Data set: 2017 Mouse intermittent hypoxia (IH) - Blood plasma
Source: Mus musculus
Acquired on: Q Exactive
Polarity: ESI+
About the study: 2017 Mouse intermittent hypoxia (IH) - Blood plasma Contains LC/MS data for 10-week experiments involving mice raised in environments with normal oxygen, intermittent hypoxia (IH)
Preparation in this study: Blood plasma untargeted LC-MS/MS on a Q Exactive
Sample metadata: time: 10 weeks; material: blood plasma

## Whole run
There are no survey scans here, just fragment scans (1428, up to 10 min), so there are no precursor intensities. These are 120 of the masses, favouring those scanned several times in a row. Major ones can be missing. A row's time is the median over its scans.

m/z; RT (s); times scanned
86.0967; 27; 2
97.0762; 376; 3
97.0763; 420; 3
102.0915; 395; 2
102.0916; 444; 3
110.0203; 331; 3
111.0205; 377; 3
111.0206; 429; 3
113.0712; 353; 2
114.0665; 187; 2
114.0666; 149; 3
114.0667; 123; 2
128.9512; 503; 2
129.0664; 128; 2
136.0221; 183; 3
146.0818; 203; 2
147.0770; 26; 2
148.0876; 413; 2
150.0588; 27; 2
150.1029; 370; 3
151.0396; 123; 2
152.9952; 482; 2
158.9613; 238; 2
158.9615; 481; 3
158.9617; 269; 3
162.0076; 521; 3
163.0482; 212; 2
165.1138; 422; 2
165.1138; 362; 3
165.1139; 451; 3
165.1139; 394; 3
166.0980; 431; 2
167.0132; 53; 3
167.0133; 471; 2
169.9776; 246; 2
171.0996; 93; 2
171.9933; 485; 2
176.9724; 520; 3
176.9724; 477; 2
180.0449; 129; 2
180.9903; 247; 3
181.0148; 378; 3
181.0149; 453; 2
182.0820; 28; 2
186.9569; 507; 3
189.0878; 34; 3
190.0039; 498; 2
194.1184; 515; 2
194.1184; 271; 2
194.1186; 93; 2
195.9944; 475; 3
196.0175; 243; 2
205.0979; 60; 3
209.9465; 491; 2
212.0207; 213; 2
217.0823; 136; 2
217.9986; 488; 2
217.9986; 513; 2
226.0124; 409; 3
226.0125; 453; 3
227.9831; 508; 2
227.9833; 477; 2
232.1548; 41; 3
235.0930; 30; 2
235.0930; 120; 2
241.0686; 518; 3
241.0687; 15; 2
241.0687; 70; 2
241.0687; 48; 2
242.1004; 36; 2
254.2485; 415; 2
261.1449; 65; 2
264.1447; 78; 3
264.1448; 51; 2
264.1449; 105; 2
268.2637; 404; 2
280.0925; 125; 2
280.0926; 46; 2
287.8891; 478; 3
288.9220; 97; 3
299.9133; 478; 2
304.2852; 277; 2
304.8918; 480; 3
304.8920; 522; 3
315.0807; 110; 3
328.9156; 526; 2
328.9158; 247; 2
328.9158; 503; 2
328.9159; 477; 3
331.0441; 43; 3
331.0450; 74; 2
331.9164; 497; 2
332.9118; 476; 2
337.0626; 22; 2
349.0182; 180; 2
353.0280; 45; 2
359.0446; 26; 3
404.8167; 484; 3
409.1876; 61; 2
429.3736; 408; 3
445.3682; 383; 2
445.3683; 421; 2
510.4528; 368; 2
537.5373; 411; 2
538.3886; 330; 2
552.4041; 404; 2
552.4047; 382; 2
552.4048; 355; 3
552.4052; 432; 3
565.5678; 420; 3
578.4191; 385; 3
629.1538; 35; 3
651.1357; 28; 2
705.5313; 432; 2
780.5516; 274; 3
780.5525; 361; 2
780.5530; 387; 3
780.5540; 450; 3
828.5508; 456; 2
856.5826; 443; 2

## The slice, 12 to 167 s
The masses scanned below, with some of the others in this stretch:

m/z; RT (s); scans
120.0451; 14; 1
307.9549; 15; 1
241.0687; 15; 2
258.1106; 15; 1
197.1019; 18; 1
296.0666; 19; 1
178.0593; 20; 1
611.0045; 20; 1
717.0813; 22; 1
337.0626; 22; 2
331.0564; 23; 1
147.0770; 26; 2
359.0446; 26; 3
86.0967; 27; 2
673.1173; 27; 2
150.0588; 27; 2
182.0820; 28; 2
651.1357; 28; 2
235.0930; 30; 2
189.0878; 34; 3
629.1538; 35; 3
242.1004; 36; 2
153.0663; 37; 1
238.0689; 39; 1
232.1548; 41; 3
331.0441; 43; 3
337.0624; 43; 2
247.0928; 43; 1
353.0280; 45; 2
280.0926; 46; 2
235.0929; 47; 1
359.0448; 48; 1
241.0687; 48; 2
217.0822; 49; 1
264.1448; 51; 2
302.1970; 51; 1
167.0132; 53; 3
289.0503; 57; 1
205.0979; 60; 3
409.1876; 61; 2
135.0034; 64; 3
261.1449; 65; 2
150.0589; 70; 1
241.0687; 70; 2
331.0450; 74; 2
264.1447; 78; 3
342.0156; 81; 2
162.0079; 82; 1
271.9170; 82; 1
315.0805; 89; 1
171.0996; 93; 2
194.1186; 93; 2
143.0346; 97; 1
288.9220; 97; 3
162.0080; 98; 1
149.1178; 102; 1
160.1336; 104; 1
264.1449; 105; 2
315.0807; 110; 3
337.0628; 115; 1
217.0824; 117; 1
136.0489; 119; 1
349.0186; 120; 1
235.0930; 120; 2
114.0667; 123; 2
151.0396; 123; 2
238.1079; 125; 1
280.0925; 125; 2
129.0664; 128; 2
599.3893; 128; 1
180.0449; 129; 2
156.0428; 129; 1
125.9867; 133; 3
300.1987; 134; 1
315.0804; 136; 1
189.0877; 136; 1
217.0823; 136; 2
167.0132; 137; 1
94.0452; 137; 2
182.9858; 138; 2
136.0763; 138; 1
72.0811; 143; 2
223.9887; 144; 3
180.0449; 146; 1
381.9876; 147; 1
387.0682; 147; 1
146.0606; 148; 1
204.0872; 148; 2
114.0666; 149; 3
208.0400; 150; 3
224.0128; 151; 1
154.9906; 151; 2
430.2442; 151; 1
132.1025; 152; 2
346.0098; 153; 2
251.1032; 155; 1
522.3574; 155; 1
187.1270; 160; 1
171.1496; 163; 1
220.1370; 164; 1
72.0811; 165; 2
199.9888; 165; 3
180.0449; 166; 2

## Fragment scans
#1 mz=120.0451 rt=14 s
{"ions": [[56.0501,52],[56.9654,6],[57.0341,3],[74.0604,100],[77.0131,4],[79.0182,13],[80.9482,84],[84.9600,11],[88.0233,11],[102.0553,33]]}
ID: Fragments with one fitting formula: 79.0182 C5H3O+, 56.0501 C3H6N+. No formula scored well. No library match.

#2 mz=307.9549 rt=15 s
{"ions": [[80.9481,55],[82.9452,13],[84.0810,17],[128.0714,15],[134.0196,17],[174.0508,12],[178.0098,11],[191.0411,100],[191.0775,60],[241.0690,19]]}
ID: Fragments with one fitting formula: 84.0810 C5H10N+. Commonly read as 84.0810 (lysine or pipecolate immonium), though other structures fit. No formula scored well. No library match.

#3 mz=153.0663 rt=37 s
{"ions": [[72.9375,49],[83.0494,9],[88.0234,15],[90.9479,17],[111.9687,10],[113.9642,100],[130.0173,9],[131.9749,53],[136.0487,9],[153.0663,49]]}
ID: Best ion formula, uncertain: C7H9N2O2+. Some main peaks are unassigned, so the spectrum may be mixed.

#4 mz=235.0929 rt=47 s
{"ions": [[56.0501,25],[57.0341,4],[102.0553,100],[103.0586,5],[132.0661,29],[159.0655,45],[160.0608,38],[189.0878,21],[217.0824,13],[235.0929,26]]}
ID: Precursor loses H2O to 217.0824, CH2O2 to 189.0878, C2H5NO2 to 160.0608. Peaks explained: 160.0608 C6H10NO4+, 159.0655 C7H11O4+, 102.0553 C4H8NO2+. Tentatively Ethylenediaminetriacetic acid, O=C(O)CNCCN(CC(=O)O)CC(=O)O (C8H14N2O6, [M+H]+). Class: Carboxylic acids and derivatives.
Ranked candidates for C8H14N2O6 [M+H]+:
  Ethylenediaminetriacetic acid, O=C(O)CNCCN(CC(=O)O)CC(=O)O: 0.55
  other: 0.45

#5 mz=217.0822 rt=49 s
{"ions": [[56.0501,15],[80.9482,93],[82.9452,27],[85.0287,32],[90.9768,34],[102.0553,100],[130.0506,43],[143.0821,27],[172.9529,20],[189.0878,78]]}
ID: Elutes with scan 4, and the two masses fit one molecule, C8H14N2O6, as [M+H]+ there and [M+H-H2O]+ here. So this ion is probably C8H13N2O5+.

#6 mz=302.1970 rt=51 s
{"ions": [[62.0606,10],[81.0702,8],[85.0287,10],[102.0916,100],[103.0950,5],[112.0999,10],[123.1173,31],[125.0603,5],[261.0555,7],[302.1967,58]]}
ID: Assigned ions: 123.1173 C9H15+, 102.0916 C5H12NO+, 85.0287 C4H5O2+. Tentatively CC1(C)CC(OC(=O)CCC(=O)O)CC(C)(C)N1CCO (C15H27NO5, [M+H]+).
Ranked candidates for C15H27NO5 [M+H]+:
  CC1(C)CC(OC(=O)CCC(=O)O)CC(C)(C)N1CCO: 0.62
  CC1(C)CC(O)CC(C)(C)N1CCOC(=O)CCC(=O)O: 0.05
  CCON1C(C)(C)CC(OC(=O)CCC(=O)O)CC1(C)C: 0.04
  CC(O)N1C(C)(C)CC(OC(=O)CCC(=O)O)CC1(C)C: 0.03
  other: 0.26

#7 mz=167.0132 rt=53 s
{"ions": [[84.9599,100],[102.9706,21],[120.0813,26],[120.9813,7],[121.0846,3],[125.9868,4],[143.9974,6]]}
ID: Likely calcium adduct ion: CaC5H7N2O2+.

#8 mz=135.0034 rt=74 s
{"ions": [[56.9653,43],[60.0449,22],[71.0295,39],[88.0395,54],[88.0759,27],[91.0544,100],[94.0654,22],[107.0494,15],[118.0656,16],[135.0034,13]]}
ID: No formula scored well. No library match.

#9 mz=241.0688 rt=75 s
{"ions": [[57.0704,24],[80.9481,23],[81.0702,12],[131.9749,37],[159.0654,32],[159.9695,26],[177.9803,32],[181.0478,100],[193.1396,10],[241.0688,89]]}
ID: Precursor loses C2H4O2 to 181.0478. Assigned product ions: 181.0478 C7H10NaO4+, 159.0654 C7H11O4+, 81.0702 C6H9+, 57.0704 C4H9+. Tentatively triacetin, CC(=O)OCC(COC(C)=O)OC(C)=O (C9H14O6, [M+Na]+).
Ranked candidates for C9H14O6 [M+Na]+:
  triacetin, CC(=O)OCC(COC(C)=O)OC(C)=O: 0.63
  1,1-diacetyloxypropan-2-yl acetate, CC(=O)OC(C)C(OC(C)=O)OC(C)=O: 0.04
  dimethyl 3-acetyloxypentanedioate, COC(=O)CC(CC(=O)OC)OC(C)=O: 0.04
  dimethyl 2-acetyloxypentanedioate, COC(=O)CCC(OC(C)=O)C(=O)OC: 0.03
  other: 0.26

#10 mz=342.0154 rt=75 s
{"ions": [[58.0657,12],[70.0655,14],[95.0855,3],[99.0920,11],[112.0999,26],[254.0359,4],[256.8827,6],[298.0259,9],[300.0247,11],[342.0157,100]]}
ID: Precursor loses CO2 to 298.0259. Fragments with one fitting formula: 99.0920 C5H11N2+, 95.0855 C7H11+, 70.0655 C4H8N+, 58.0657 C3H8N+. Commonly read as 70.0655 (proline immonium), though other structures fit. No formula scored well. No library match.

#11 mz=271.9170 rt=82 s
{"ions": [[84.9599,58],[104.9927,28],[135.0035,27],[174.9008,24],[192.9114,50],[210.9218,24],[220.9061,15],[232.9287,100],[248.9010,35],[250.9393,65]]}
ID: Likely inorganic or metal-containing ion.

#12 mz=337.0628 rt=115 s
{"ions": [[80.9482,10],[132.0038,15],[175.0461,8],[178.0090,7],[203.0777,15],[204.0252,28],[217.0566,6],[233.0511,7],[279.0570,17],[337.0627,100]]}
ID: Formula candidates: C9H13N4O10+, score 0.20. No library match.

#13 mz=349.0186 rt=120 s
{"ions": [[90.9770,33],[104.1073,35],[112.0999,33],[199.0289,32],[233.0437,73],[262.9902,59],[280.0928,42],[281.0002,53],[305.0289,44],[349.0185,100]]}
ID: Precursor loses CO2 to 305.0289. Fragments with one fitting formula: 104.1073 C5H14NO+. Commonly read as 104.1073 (choline), though other structures fit. No formula scored well. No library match.

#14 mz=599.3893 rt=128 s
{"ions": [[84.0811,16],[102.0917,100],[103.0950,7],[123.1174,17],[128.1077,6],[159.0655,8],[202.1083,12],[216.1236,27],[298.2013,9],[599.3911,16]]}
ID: Fragments with one fitting formula: 128.1077 C7H14NO+, 123.1174 C9H15+, 102.0917 C5H12NO+, 84.0811 C5H10N+. Commonly read as 84.0811 (lysine or pipecolate immonium), though other structures fit. Formula candidates: C31H55N2O9+, score 0.14. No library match.

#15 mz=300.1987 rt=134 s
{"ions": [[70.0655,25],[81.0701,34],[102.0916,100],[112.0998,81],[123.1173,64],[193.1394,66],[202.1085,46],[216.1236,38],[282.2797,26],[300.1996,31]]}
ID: Fragments with one fitting formula: 123.1173 C9H15+, 81.0701 C6H9+, 70.0655 C4H8N+. Commonly read as 70.0655 (proline immonium), though other structures fit. No formula scored well. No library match.

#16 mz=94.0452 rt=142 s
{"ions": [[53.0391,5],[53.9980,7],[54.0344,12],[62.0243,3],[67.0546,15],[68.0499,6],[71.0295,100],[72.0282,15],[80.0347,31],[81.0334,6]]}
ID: No formula scored well. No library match.

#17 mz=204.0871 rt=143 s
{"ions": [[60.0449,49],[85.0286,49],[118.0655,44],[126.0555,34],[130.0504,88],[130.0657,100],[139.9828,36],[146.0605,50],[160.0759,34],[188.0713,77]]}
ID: Assigned ions: 130.0504 C5H8NO3+, 85.0286 C4H5O2+, 60.0449 C2H6NO+. Best ion formula, uncertain: C8H14NO5+.

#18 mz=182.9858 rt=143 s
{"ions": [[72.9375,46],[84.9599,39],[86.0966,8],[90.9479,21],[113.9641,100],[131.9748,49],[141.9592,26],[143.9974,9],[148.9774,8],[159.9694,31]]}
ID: Likely inorganic or metal-containing ion.

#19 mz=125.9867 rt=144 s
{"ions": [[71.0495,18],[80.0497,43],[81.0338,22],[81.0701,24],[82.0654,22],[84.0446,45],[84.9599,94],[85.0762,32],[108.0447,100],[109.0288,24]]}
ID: No formula scored well. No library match.

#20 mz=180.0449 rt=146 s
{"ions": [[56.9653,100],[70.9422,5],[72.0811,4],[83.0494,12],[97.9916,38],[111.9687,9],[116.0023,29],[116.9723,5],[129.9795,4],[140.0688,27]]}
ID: Likely calcium adduct ion: CaC6H10N3O+.

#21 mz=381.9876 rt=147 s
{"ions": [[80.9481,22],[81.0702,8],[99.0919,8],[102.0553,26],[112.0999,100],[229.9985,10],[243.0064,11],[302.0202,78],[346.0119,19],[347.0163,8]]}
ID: Likely iron adduct ion: FeC13H12NO9+.

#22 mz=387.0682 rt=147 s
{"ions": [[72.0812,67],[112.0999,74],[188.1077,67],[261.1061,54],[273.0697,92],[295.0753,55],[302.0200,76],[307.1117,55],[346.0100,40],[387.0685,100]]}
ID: Likely calcium adduct ion: CaC17H19N2O4S+.

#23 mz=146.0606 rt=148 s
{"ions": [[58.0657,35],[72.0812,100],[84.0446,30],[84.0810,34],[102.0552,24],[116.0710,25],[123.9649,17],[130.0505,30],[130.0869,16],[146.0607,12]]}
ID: The ion is C9H8NO+. This scan alone may not settle the call. Some main peaks are unassigned, so the spectrum may be mixed.

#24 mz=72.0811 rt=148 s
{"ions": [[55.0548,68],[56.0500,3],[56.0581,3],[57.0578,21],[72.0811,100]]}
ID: Precursor loses NH3 to 55.0548. Fragments: 56.0500 C3H6N+, 55.0548 C4H7+. Best ion formula, uncertain: C4H10N+. Possibly formed in the source.

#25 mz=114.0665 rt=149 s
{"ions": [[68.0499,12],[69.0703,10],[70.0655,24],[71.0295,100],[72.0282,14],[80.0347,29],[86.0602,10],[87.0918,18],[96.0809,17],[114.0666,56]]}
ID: Best ion formula, uncertain: C4H8N3O+. This spectrum alone may not be enough to confirm it. Some main peaks are unassigned, so the spectrum may be mixed.

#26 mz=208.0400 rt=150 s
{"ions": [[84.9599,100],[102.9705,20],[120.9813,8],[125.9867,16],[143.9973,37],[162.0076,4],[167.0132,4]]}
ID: Likely calcium adduct ion: CaC7H10N3O2+.

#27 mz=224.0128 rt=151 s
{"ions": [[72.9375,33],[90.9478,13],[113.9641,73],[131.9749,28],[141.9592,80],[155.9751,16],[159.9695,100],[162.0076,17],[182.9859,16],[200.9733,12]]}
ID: Likely inorganic or metal-containing ion.

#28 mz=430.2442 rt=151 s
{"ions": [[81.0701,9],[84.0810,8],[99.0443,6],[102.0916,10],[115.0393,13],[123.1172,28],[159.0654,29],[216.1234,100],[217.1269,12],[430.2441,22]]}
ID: [M+H]+ of C21H35NO8, probably COC(=O)CCC(=O)OCCN1C(C)(C)CC(OC(=O)CCC(=O)OC)CC1(C)C. Class: Carboxylic acids and derivatives.
Ranked candidates for C21H35NO8 [M+H]+:
  COC(=O)CCC(=O)OCCN1C(C)(C)CC(OC(=O)CCC(=O)OC)CC1(C)C: 0.78
  other: 0.22

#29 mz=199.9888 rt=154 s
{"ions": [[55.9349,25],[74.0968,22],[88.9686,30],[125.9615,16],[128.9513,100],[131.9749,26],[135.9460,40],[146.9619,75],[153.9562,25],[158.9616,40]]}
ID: Likely inorganic or metal-containing ion.

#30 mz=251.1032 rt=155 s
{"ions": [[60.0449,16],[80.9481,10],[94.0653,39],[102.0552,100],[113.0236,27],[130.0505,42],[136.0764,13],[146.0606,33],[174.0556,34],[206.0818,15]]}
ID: Precursor loses CH3NO to 206.0818. Peaks explained: 130.0505 C5H8NO3+, 102.0552 C4H8NO2+. [M+H]+ of C12H14N2O4; a weak lead is methyl 4-(2-aminophenyl)-2-formamido-4-oxobutanoate, COC(=O)C(CC(=O)c1ccccc1N)NC=O or something close to it. Class: Carboxylic acids and derivatives.
Ranked candidates for C12H14N2O4 [M+H]+:
  methyl 4-(2-aminophenyl)-2-formamido-4-oxobutanoate, COC(=O)C(CC(=O)c1ccccc1N)NC=O: 0.34
  other: 0.66

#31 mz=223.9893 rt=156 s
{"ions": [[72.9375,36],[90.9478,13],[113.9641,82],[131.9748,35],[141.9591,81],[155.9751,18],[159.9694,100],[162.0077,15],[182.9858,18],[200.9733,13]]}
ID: Likely inorganic or metal-containing ion.

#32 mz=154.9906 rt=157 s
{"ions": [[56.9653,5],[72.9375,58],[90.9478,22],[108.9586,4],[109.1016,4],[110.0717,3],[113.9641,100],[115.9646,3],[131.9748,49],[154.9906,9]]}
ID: Likely inorganic or metal-containing ion.

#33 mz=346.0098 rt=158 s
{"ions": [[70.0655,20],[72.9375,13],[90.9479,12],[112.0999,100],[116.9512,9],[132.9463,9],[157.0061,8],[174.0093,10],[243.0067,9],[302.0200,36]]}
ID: Likely iron adduct ion: FeC10H14N2O8+.

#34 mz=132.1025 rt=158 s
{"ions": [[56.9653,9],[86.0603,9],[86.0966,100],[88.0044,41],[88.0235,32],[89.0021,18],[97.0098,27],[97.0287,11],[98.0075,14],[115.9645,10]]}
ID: Precursor loses CH2O2 to 86.0966. [M+H]+ of C6H13NO2; a weak lead is Leucine, CC(C)CC(N)C(=O)O or something close to it. Some main peaks are unassigned, so the spectrum may be mixed.

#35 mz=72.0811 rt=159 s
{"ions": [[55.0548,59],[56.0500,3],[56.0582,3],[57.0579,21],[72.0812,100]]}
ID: Precursor loses NH3 to 55.0548. Assigned product ions: 56.0500 C3H6N+, 55.0548 C4H7+. Best ion formula, uncertain: C4H10N+. Possibly formed in the source.

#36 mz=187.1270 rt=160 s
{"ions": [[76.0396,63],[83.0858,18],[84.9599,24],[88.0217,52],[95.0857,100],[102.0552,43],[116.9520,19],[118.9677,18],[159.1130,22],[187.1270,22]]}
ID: Best ion formula, uncertain: C9H19N2S+. This spectrum alone may not be enough to confirm it. Some main peaks are unassigned, so the spectrum may be mixed.

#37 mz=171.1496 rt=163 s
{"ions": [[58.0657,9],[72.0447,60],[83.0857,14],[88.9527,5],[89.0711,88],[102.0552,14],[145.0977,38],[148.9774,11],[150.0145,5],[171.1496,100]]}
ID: Assigned ions: 89.0711 C3H9N2O+, 72.0447 C3H6NO+. Best ion formula, uncertain: C9H19N2O+.
Ranked candidates for C9H18N2O [M+H]+:
  3-Cyclohexyl-1,1-dimethylurea, CN(C)C(=O)NC1CCCCC1: 0.11
  other: 0.89

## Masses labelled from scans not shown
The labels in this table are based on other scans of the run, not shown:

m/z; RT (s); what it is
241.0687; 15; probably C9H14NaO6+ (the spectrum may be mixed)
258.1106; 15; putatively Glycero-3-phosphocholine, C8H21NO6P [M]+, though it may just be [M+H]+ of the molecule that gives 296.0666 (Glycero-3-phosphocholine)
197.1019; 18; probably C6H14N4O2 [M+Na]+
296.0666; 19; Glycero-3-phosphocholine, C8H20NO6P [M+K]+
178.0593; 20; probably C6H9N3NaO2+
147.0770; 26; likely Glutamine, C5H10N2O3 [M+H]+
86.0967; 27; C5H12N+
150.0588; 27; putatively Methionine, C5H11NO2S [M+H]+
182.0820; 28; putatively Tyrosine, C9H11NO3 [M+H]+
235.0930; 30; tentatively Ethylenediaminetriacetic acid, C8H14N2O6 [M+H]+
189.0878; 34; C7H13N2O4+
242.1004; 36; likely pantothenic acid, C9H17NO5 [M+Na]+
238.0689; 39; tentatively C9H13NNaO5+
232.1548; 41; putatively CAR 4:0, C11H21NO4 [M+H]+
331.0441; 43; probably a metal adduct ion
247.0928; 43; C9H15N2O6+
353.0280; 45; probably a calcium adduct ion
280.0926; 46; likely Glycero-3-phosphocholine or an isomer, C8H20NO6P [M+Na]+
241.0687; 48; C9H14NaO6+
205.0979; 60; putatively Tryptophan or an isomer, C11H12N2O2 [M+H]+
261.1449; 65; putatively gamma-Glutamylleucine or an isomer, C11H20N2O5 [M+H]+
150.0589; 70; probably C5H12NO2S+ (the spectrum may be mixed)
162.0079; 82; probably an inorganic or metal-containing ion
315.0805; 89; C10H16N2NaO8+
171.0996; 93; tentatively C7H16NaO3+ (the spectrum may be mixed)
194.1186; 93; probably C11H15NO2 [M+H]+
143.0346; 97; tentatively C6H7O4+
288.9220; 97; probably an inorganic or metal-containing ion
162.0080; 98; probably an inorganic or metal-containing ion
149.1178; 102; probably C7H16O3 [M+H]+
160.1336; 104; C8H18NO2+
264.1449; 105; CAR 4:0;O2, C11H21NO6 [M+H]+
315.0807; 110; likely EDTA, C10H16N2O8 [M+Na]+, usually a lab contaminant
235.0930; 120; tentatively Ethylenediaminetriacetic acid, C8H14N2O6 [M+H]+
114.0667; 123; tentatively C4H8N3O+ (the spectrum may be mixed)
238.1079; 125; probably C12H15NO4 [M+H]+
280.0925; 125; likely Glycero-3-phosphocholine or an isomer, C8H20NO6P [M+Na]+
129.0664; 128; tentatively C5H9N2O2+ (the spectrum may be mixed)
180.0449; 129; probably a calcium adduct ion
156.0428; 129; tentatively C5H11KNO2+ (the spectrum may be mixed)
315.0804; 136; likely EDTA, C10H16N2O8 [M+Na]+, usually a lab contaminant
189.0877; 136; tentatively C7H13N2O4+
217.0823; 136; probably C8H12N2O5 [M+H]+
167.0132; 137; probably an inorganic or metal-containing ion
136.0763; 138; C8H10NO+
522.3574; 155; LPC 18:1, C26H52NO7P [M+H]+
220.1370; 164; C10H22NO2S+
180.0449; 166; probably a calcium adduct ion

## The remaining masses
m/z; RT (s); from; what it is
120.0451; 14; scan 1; no label
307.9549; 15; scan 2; no label
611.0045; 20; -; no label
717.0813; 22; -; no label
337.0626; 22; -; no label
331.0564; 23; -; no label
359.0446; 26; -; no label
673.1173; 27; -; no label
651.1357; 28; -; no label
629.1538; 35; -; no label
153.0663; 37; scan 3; tentatively C7H9N2O2+ (the spectrum may be mixed)
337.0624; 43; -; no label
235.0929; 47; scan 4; tentatively Ethylenediaminetriacetic acid, C8H14N2O6 [M+H]+
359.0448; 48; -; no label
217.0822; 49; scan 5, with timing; probably [M+H-H2O]+ of the molecule that gives 235.0929 (tentatively Ethylenediaminetriacetic acid)
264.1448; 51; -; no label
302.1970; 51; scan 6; tentatively CC1(C)CC(OC(=O)CCC(=O)O)CC(C)(C)N1CCO, C15H27NO5 [M+H]+, usually a lab contaminant
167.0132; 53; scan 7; probably a calcium adduct ion
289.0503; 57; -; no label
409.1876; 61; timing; probably [2M+H]+ of the molecule that gives 205.0979 (putatively Tryptophan or an isomer)
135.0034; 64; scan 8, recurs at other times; no label (perhaps background, or a peak's tail)
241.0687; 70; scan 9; tentatively triacetin, C9H14O6 [M+Na]+
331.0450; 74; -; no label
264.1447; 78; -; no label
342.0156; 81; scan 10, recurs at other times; no label (perhaps background, or a peak's tail)
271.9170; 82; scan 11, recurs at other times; probably an inorganic or metal-containing ion (perhaps background, or a peak's tail)
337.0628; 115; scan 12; no label
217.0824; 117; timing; probably [M+H-H2O]+ of the molecule that gives 235.0930 (tentatively Ethylenediaminetriacetic acid)
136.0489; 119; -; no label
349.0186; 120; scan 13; no label
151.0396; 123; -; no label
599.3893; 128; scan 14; no label
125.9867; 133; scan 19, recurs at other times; no label (perhaps background, or a peak's tail)
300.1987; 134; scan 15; no label
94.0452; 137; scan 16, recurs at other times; no label (perhaps background, or a peak's tail)
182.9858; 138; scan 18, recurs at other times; probably an inorganic or metal-containing ion (perhaps background, or a peak's tail)
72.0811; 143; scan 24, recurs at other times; tentatively C4H10N+ (perhaps background, or a peak's tail)
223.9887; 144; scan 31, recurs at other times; probably an inorganic or metal-containing ion (perhaps background, or a peak's tail)
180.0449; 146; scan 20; probably a calcium adduct ion
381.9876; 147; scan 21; probably an iron adduct ion
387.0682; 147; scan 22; probably a calcium adduct ion
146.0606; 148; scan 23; probably C9H8NO+ (the spectrum may be mixed)
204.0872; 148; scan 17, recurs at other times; tentatively C8H14NO5+ (perhaps background, or a peak's tail)
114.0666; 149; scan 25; tentatively C4H8N3O+ (the spectrum may be mixed)
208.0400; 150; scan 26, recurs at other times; probably a calcium adduct ion (perhaps background, or a peak's tail)
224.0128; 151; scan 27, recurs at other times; probably an inorganic or metal-containing ion (perhaps background, or a peak's tail)
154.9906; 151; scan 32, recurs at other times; probably an inorganic or metal-containing ion (perhaps background, or a peak's tail)
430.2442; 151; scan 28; likely COC(=O)CCC(=O)OCCN1C(C)(C)CC(OC(=O)CCC(=O)OC)CC1(C)C, C21H35NO8 [M+H]+, usually a lab contaminant
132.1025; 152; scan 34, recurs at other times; tentatively Leucine or an isomer, C6H13NO2 [M+H]+ (the spectrum may be mixed) (perhaps background, or a peak's tail)
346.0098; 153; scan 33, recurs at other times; probably an iron adduct ion (perhaps background, or a peak's tail)
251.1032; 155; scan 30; tentatively methyl 4-(2-aminophenyl)-2-formamido-4-oxobutanoate or an isomer, C12H14N2O4 [M+H]+
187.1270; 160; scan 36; tentatively C9H19N2S+ (the spectrum may be mixed)
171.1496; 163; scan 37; tentatively C9H19N2O+
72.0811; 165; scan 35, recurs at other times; tentatively C4H10N+ (perhaps background, or a peak's tail)
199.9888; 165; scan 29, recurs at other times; probably an inorganic or metal-containing ion (perhaps background, or a peak's tail)

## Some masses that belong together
- At 47 s, 2 masses probably come from one molecule, tentatively Ethylenediaminetriacetic acid (C8H14N2O6): 235.0929 [M+H]+ and 217.0822 [M+H-H2O]+.
- At 60 s, 2 masses probably come from one molecule, putatively Tryptophan or an isomer (C11H12N2O2): 205.0979 [M+H]+ and 409.1876 [2M+H]+.
- At 120 s, 2 masses probably come from one molecule, tentatively Ethylenediaminetriacetic acid (C8H14N2O6): 235.0930 [M+H]+ and 217.0824 [M+H-H2O]+.